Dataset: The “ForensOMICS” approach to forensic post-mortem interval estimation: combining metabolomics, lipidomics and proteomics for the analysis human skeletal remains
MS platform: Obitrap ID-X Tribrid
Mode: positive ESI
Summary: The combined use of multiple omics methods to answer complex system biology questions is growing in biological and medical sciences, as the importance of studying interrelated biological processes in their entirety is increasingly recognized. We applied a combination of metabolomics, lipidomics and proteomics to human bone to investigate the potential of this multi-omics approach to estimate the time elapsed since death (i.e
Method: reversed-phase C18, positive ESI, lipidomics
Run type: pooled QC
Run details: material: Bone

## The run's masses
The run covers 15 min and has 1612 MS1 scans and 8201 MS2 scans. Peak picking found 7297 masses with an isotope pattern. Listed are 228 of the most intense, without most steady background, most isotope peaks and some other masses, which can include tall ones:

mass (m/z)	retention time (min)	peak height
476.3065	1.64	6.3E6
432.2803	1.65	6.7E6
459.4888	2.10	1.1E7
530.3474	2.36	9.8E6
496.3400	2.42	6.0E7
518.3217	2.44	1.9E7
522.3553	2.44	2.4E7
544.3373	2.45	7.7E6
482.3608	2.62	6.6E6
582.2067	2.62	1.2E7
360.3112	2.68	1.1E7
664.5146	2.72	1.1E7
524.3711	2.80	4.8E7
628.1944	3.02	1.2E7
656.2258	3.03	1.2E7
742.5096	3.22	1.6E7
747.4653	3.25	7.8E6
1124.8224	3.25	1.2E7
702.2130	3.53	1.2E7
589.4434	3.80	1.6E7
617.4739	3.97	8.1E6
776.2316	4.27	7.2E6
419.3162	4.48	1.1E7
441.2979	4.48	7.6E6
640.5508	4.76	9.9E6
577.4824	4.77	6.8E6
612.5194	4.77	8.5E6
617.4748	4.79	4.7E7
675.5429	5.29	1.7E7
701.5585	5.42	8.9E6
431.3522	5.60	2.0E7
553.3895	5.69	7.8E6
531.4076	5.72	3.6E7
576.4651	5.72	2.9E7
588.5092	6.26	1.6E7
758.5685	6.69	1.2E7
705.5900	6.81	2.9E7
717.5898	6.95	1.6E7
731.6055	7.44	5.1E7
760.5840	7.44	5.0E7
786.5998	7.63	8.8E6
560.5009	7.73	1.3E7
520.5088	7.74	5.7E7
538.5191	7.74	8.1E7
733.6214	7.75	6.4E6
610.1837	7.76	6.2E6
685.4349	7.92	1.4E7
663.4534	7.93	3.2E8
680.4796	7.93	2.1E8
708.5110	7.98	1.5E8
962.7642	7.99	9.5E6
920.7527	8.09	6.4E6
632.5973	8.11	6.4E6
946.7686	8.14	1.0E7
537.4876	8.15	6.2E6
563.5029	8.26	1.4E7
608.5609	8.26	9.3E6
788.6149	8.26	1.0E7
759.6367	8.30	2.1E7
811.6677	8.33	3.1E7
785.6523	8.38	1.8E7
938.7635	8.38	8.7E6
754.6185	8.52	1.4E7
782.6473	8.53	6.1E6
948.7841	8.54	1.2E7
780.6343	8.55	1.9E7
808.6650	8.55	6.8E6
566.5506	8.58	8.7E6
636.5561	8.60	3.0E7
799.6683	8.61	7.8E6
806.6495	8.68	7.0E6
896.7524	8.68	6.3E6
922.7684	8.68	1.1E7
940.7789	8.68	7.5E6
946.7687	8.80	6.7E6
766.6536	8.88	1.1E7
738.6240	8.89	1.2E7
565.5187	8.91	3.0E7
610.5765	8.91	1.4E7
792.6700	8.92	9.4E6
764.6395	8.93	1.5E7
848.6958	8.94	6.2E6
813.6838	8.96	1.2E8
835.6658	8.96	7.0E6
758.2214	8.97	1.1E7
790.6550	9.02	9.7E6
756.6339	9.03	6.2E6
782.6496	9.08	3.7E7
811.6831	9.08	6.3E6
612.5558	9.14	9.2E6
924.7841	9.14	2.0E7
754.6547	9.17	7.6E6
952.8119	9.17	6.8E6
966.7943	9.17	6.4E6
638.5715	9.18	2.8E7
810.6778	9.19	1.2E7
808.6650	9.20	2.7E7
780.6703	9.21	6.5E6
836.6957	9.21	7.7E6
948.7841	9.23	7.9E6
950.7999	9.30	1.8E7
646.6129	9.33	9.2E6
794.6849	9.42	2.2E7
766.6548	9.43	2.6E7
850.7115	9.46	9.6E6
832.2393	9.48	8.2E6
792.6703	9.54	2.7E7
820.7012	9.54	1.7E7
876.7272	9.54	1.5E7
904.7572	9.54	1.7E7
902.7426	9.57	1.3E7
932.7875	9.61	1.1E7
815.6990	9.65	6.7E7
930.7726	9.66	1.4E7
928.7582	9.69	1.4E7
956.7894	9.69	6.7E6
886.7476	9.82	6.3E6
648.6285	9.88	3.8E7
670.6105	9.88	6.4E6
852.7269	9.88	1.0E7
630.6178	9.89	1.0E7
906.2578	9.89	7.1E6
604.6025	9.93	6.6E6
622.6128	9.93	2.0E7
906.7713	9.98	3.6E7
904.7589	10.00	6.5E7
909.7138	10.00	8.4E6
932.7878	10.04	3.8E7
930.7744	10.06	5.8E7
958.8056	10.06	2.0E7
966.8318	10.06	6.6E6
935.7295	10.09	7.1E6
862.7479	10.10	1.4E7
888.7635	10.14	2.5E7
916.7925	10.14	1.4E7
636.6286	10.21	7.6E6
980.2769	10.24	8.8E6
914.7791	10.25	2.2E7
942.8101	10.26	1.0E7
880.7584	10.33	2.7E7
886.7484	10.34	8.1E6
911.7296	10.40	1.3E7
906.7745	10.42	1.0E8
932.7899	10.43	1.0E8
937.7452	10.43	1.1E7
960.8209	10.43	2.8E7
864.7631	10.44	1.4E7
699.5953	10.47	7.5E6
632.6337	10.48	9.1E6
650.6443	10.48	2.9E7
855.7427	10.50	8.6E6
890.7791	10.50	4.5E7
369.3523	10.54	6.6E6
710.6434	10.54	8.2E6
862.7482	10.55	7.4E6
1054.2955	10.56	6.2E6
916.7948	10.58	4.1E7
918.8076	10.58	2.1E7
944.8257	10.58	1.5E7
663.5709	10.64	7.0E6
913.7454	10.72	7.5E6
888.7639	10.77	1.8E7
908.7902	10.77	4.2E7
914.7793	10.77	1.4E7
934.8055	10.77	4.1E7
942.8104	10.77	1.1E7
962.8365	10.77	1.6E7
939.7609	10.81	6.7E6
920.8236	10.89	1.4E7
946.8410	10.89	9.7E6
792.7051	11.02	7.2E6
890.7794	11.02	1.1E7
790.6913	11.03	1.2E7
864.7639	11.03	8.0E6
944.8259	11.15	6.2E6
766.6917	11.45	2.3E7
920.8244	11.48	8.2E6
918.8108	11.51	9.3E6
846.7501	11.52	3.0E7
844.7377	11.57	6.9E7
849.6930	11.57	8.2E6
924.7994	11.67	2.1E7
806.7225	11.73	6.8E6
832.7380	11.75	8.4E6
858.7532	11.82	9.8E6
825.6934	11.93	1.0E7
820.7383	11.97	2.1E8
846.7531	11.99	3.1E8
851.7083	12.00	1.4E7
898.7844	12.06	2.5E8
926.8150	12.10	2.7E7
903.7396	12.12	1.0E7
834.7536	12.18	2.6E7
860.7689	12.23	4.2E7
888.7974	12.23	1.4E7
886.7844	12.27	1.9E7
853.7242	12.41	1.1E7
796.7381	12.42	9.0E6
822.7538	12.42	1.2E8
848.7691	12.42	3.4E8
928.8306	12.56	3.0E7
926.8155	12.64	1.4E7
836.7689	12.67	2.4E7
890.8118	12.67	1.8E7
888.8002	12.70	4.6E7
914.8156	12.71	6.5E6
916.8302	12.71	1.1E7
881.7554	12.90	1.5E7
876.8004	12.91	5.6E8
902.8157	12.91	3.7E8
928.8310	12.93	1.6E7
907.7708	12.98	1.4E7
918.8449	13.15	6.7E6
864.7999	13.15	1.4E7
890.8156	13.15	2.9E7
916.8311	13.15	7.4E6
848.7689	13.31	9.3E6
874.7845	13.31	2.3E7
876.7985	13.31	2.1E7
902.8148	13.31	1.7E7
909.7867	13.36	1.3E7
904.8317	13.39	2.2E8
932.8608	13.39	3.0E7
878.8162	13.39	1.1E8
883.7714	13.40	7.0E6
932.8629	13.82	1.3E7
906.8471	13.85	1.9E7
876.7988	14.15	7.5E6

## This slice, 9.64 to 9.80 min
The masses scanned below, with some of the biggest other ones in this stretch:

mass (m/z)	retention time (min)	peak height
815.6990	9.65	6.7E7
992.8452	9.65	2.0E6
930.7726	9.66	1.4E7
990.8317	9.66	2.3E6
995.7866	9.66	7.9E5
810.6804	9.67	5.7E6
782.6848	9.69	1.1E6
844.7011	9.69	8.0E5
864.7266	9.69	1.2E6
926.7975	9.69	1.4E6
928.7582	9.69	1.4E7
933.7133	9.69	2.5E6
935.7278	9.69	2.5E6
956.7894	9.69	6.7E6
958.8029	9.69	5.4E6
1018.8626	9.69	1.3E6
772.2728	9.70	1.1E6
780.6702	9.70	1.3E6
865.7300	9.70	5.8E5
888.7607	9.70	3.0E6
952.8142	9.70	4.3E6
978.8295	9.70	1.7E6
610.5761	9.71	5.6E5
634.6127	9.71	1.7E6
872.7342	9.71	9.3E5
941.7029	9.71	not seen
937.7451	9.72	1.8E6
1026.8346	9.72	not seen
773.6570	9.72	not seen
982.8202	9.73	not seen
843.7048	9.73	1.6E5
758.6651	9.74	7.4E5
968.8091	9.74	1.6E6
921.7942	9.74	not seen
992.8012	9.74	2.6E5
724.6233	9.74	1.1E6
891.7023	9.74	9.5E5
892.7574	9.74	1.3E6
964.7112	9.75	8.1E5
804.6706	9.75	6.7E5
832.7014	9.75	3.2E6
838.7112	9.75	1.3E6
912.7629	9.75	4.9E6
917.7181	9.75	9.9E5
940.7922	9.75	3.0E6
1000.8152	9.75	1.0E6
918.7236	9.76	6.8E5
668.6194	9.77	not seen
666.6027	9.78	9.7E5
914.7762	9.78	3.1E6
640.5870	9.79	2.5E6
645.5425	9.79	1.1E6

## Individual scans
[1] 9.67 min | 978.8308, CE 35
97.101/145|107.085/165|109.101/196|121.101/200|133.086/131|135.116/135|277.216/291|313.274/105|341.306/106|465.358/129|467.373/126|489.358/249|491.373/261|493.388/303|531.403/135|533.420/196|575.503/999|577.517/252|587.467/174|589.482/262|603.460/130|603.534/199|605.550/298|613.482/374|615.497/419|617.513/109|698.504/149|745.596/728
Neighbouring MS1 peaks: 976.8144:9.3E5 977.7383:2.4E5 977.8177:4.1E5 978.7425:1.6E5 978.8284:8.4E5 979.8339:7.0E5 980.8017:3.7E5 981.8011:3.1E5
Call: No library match. No formula scored well. Fragments with one fitting formula: 135.116 C10H15+, 121.101 C9H13+, 109.101 C8H13+, 107.085 C8H11+, 97.101 C7H13+.

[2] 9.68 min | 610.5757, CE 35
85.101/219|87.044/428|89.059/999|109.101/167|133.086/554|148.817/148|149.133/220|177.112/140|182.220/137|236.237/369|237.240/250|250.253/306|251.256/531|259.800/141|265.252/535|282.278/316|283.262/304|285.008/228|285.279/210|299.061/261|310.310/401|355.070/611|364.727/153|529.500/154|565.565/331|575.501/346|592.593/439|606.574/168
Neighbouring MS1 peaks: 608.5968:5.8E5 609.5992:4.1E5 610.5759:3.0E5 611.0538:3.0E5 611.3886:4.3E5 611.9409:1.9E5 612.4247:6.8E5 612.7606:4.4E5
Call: Likely the lipid Cer 38:1;O3 (C38H75NO4, [M+H]+). Confidence 0.83.
Peak assignments:
m/z 85.101 C6H13+
m/z 87.044 C4H7O2+
m/z 109.101 C8H13+
m/z 149.133 C11H17+
m/z 236.237 C16H30N+
m/z 250.253 C17H32N+
m/z 265.252 C18H33O+
m/z 282.278 C18H36NO+
m/z 283.262 C18H35O2+
m/z 285.279 C18H37O2+
m/z 310.310 C20H40NO+

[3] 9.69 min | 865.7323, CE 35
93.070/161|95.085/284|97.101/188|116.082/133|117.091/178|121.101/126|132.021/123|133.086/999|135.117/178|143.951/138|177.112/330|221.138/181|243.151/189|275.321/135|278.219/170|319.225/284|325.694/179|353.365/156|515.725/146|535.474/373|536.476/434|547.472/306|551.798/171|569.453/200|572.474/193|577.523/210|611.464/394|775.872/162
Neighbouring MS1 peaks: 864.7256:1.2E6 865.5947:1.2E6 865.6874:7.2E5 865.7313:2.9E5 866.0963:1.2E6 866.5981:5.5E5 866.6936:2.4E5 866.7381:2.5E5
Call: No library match. No formula scored well. Fragments with one fitting formula: 135.117 C10H15+, 121.101 C9H13+, 117.091 C6H13O2+, 97.101 C7H13+, 95.085 C7H11+, 93.070 C7H9+. The spectrum may be mixed.

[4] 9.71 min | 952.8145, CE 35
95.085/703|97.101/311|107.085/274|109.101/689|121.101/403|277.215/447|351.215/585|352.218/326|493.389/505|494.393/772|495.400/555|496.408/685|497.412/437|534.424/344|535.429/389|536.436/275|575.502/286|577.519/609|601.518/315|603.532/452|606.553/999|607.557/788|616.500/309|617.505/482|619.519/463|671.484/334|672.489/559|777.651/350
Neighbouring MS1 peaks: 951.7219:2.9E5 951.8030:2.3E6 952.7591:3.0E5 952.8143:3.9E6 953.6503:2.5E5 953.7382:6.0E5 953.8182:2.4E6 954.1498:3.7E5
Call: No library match. No formula scored well. Fragments with one fitting formula: 121.101 C9H13+, 109.101 C8H13+, 107.085 C8H11+, 97.101 C7H13+, 95.085 C7H11+.

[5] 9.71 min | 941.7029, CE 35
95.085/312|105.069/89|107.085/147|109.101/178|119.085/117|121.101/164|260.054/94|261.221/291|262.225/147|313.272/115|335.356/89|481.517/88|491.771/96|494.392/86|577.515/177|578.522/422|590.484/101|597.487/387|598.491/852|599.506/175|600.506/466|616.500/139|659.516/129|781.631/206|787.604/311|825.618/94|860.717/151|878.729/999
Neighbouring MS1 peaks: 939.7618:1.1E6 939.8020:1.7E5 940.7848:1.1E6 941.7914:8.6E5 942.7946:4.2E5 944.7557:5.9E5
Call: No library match. No formula scored well. Fragments with one fitting formula: 121.101 C9H13+, 119.085 C9H11+, 109.101 C8H13+, 107.085 C8H11+, 105.069 C8H9+, 95.085 C7H11+.

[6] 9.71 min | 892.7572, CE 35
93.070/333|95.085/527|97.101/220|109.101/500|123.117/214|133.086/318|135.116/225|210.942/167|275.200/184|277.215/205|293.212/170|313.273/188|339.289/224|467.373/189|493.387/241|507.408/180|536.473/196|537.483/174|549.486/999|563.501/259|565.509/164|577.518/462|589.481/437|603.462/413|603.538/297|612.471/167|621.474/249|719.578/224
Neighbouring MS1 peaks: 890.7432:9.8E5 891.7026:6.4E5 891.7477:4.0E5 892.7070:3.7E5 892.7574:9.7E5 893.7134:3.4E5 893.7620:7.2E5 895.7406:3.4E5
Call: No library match. No formula scored well. Fragments with one fitting formula: 135.116 C10H15+, 123.117 C9H15+, 109.101 C8H13+, 97.101 C7H13+, 95.085 C7H11+, 93.070 C7H9+.

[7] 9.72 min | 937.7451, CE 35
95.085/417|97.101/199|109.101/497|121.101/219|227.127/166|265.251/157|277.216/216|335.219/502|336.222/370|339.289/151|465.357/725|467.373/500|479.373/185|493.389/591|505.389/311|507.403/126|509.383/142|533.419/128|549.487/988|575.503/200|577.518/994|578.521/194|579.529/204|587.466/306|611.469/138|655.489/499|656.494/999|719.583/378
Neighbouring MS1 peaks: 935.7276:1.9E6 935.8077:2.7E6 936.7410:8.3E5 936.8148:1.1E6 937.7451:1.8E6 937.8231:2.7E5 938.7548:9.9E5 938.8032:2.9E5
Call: Composition C57H102NaO8+; not identified further. Another ion of the same compound would help confirm this. Confidence 0.91.
Peak assignments:
m/z 95.085 C7H11+
m/z 97.101 C7H13+
m/z 109.101 C8H13+
m/z 121.101 C9H13+
m/z 227.127 C12H19O4+
m/z 265.251 C18H33O+
m/z 277.216 C18H29O2+
m/z 335.219 C18H32NaO4+
m/z 339.289 C21H39O3+
m/z 465.357 C28H49O5+
m/z 467.373 C28H51O5+
m/z 479.373 C29H51O5+
m/z 493.389 C30H53O5+
m/z 505.389 C31H53O5+
m/z 507.403 C31H55O5+
m/z 509.383 C30H53O6+
m/z 533.419 C33H57O5+
m/z 549.487 C35H65O4+
m/z 575.503 C37H67O4+
m/z 577.518 C37H69O4+
m/z 579.529 C35H72NaO4+
m/z 587.466 C37H63O5+
m/z 719.583 C44H79O7+

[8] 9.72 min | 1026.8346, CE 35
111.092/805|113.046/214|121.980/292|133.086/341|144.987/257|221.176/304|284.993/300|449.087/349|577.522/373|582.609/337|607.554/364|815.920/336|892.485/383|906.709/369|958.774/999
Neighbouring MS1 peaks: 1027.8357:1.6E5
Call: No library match. No formula scored well. Fragments with one fitting formula: 111.092 C6H11N2+.

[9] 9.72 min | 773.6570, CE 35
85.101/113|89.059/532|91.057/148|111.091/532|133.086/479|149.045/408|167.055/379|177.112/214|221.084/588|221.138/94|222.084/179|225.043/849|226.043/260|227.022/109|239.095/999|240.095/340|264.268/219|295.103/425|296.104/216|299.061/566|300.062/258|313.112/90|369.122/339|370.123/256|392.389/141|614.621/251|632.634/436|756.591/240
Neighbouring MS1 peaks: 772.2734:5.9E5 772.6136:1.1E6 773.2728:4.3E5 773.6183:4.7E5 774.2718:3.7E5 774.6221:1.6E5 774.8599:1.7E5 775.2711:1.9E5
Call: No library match. No formula scored well. Fragments with one fitting formula: 111.091 C6H11N2+, 89.059 C4H9O2+, 85.101 C6H13+. Possible markers: 89.059 (polyethylene glycol unit).

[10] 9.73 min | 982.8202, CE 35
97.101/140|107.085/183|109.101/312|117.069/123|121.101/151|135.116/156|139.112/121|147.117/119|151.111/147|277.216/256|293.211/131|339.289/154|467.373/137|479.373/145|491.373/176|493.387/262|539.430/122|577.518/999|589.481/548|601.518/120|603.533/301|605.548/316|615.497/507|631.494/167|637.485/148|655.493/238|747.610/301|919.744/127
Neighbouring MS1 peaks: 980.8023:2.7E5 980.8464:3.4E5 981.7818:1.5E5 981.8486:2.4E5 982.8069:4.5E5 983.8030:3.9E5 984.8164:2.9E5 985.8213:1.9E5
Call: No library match. No formula scored well. Fragments with one fitting formula: 151.111 C10H15O+, 147.117 C11H15+, 139.112 C9H15O+, 135.116 C10H15+, 121.101 C9H13+, 117.069 C9H9+, 109.101 C8H13+, 107.085 C8H11+, 97.101 C7H13+.

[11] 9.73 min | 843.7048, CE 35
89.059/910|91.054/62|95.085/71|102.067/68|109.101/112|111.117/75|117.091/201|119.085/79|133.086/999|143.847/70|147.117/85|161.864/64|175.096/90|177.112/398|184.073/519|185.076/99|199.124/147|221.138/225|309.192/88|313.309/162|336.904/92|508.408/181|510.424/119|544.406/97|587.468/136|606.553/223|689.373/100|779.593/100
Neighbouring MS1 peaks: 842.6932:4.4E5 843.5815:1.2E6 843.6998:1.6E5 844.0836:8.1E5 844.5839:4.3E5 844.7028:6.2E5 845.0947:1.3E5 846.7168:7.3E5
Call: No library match. No formula scored well. Fragments with one fitting formula: 147.117 C11H15+, 119.085 C9H11+, 117.091 C6H13O2+, 111.117 C8H15+, 109.101 C8H13+, 95.085 C7H11+, 91.054 C7H7+, 89.059 C4H9O2+. Possible markers: 89.059 (polyethylene glycol unit). The spectrum may be mixed.

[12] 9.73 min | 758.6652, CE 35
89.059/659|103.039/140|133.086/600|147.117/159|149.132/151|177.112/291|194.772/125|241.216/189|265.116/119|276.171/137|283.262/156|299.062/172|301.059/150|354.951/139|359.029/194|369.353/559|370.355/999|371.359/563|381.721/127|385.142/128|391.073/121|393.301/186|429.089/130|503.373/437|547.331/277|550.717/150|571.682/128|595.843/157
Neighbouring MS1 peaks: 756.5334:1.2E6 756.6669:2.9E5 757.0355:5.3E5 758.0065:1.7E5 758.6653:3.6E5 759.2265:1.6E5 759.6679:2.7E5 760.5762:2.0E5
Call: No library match. No formula scored well. Fragments with one fitting formula: 149.132 C11H17+, 147.117 C11H15+, 103.039 C4H7O3+, 89.059 C4H9O2+. Possible markers: 89.059 (polyethylene glycol unit).

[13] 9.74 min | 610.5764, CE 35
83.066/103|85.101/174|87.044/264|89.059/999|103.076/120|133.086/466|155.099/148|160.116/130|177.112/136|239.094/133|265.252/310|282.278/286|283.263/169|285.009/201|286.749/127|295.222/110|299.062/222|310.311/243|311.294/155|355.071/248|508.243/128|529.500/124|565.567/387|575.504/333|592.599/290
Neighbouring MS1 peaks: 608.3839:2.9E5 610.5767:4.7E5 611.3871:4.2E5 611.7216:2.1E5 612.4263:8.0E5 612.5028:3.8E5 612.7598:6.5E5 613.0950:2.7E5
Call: Ion formula probably C38H76NO4+. Confidence 0.67.
Peak assignments:
m/z 85.101 C6H13+
m/z 87.044 C4H7O2+
m/z 103.076 C5H11O2+
m/z 265.252 C18H33O+
m/z 282.278 C18H36NO+
m/z 283.263 C18H35O2+
m/z 310.311 C20H40NO+
m/z 311.294 C20H39O2+

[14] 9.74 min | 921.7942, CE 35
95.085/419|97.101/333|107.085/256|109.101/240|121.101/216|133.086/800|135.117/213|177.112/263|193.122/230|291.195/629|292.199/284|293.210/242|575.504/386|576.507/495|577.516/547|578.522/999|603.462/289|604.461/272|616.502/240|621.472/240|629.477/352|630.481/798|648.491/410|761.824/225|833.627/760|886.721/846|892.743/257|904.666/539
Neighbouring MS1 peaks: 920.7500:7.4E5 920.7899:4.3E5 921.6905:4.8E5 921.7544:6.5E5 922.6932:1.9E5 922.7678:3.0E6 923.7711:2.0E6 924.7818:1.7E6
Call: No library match. No formula scored well. Fragments with one fitting formula: 135.117 C10H15+, 121.101 C9H13+, 109.101 C8H13+, 107.085 C8H11+, 97.101 C7H13+, 95.085 C7H11+.

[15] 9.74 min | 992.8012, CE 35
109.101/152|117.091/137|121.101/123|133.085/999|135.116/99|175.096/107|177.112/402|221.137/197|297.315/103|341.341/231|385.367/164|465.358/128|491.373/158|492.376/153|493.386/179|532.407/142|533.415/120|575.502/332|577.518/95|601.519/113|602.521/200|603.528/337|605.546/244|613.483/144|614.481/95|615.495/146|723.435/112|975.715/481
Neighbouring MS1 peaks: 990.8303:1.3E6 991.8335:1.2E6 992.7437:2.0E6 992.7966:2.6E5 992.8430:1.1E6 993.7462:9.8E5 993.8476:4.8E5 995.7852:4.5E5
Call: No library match. No formula scored well. Fragments with one fitting formula: 135.116 C10H15+, 121.101 C9H13+, 117.091 C6H13O2+, 109.101 C8H13+. The spectrum may be mixed.

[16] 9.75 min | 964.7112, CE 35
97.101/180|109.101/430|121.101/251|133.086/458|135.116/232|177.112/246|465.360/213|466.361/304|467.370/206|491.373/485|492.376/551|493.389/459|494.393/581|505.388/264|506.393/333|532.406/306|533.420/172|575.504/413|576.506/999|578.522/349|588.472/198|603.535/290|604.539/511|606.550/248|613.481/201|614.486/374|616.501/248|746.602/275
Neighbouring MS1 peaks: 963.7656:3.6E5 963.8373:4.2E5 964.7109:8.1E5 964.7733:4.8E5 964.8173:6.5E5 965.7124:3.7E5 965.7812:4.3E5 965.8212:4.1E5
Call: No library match. No formula scored well. Fragments with one fitting formula: 135.116 C10H15+, 121.101 C9H13+, 109.101 C8H13+, 97.101 C7H13+. The spectrum may be mixed.

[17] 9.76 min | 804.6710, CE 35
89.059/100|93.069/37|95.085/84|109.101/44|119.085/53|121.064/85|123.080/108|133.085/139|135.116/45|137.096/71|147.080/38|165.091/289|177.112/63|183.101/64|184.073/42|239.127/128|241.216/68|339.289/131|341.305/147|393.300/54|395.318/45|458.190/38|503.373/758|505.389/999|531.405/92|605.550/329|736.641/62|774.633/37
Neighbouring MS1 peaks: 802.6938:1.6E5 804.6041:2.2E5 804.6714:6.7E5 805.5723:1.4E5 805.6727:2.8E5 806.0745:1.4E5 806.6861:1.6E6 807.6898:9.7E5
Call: Ion formula probably C49H90NO7+.
Peak assignments:
m/z 95.085 C7H11+
m/z 109.101 C8H13+
m/z 119.085 C9H11+
m/z 121.064 C8H9O+
m/z 123.080 C8H11O+
m/z 135.116 C10H15+
m/z 137.096 C9H13O+
m/z 165.091 C10H13O2+
m/z 183.101 C10H15O3+
m/z 239.127 C13H19O4+
m/z 241.216 C15H29O2+
m/z 339.289 C21H39O3+
m/z 341.305 C21H41O3+
m/z 393.300 C24H41O4+
m/z 503.373 C31H51O5+
m/z 505.389 C31H53O5+
m/z 531.405 C33H55O5+
m/z 605.550 C39H73O4+
m/z 736.641 C45H86NO6+

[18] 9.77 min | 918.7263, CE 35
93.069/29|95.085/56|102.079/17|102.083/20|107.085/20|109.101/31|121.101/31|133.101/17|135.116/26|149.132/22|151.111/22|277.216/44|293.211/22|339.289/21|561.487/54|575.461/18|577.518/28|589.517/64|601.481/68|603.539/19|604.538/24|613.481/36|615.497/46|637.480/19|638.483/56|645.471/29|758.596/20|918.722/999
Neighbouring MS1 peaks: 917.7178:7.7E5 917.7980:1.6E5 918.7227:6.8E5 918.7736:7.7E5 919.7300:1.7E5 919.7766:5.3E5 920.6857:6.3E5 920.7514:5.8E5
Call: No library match. No formula scored well. Fragments with one fitting formula: 151.111 C10H15O+, 149.132 C11H17+, 135.116 C10H15+, 121.101 C9H13+, 109.101 C8H13+, 107.085 C8H11+, 95.085 C7H11+, 93.069 C7H9+. The spectrum may be mixed.

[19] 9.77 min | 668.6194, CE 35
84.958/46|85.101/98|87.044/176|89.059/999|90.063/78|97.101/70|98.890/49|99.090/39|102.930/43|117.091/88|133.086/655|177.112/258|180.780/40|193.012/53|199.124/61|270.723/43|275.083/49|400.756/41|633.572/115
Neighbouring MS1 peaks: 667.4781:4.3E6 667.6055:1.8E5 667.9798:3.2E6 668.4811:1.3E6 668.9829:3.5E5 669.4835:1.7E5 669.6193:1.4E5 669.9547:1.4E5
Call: Ion formula probably C41H82NO5+. Confidence 0.53.
Peak assignments:
m/z 85.101 C6H13+
m/z 87.044 C4H7O2+
m/z 97.101 C7H13+
m/z 117.091 C6H13O2+

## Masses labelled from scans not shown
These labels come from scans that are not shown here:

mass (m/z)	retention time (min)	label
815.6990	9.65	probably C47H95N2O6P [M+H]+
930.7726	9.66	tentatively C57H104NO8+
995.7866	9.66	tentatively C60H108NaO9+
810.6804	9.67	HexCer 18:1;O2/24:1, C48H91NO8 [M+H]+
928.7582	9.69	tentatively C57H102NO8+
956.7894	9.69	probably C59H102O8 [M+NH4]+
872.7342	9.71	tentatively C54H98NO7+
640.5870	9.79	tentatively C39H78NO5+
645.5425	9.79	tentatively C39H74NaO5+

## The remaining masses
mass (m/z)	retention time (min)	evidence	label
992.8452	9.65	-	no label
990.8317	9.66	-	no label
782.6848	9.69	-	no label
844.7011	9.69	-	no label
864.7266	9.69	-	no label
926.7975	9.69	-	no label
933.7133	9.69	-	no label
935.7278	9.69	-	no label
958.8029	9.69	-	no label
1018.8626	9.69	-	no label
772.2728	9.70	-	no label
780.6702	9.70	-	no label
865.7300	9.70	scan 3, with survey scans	probably an isotope peak of 864.7266
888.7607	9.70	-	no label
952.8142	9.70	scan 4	no label
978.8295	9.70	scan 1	no label
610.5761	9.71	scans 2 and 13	likely Cer 38:1;O3, C38H75NO4 [M+H]+
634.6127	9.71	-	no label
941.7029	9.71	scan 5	no label
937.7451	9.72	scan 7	probably C57H102NaO8+
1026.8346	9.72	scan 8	no label
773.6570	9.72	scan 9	no label
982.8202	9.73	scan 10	no label
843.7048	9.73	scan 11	no label
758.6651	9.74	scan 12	no label
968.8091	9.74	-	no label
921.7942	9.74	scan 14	no label
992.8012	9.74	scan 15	no label
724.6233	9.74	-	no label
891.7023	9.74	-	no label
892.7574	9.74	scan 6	no label
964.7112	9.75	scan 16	no label
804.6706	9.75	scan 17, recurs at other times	tentatively C49H90NO7+ (perhaps background, or a peak's tail)
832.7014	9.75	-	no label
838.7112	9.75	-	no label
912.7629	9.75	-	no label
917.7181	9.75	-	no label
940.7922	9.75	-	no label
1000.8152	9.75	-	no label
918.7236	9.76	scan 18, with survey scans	probably an isotope peak of 917.7181
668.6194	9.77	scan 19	tentatively C41H82NO5+ (not in the survey scan, so doubtful)
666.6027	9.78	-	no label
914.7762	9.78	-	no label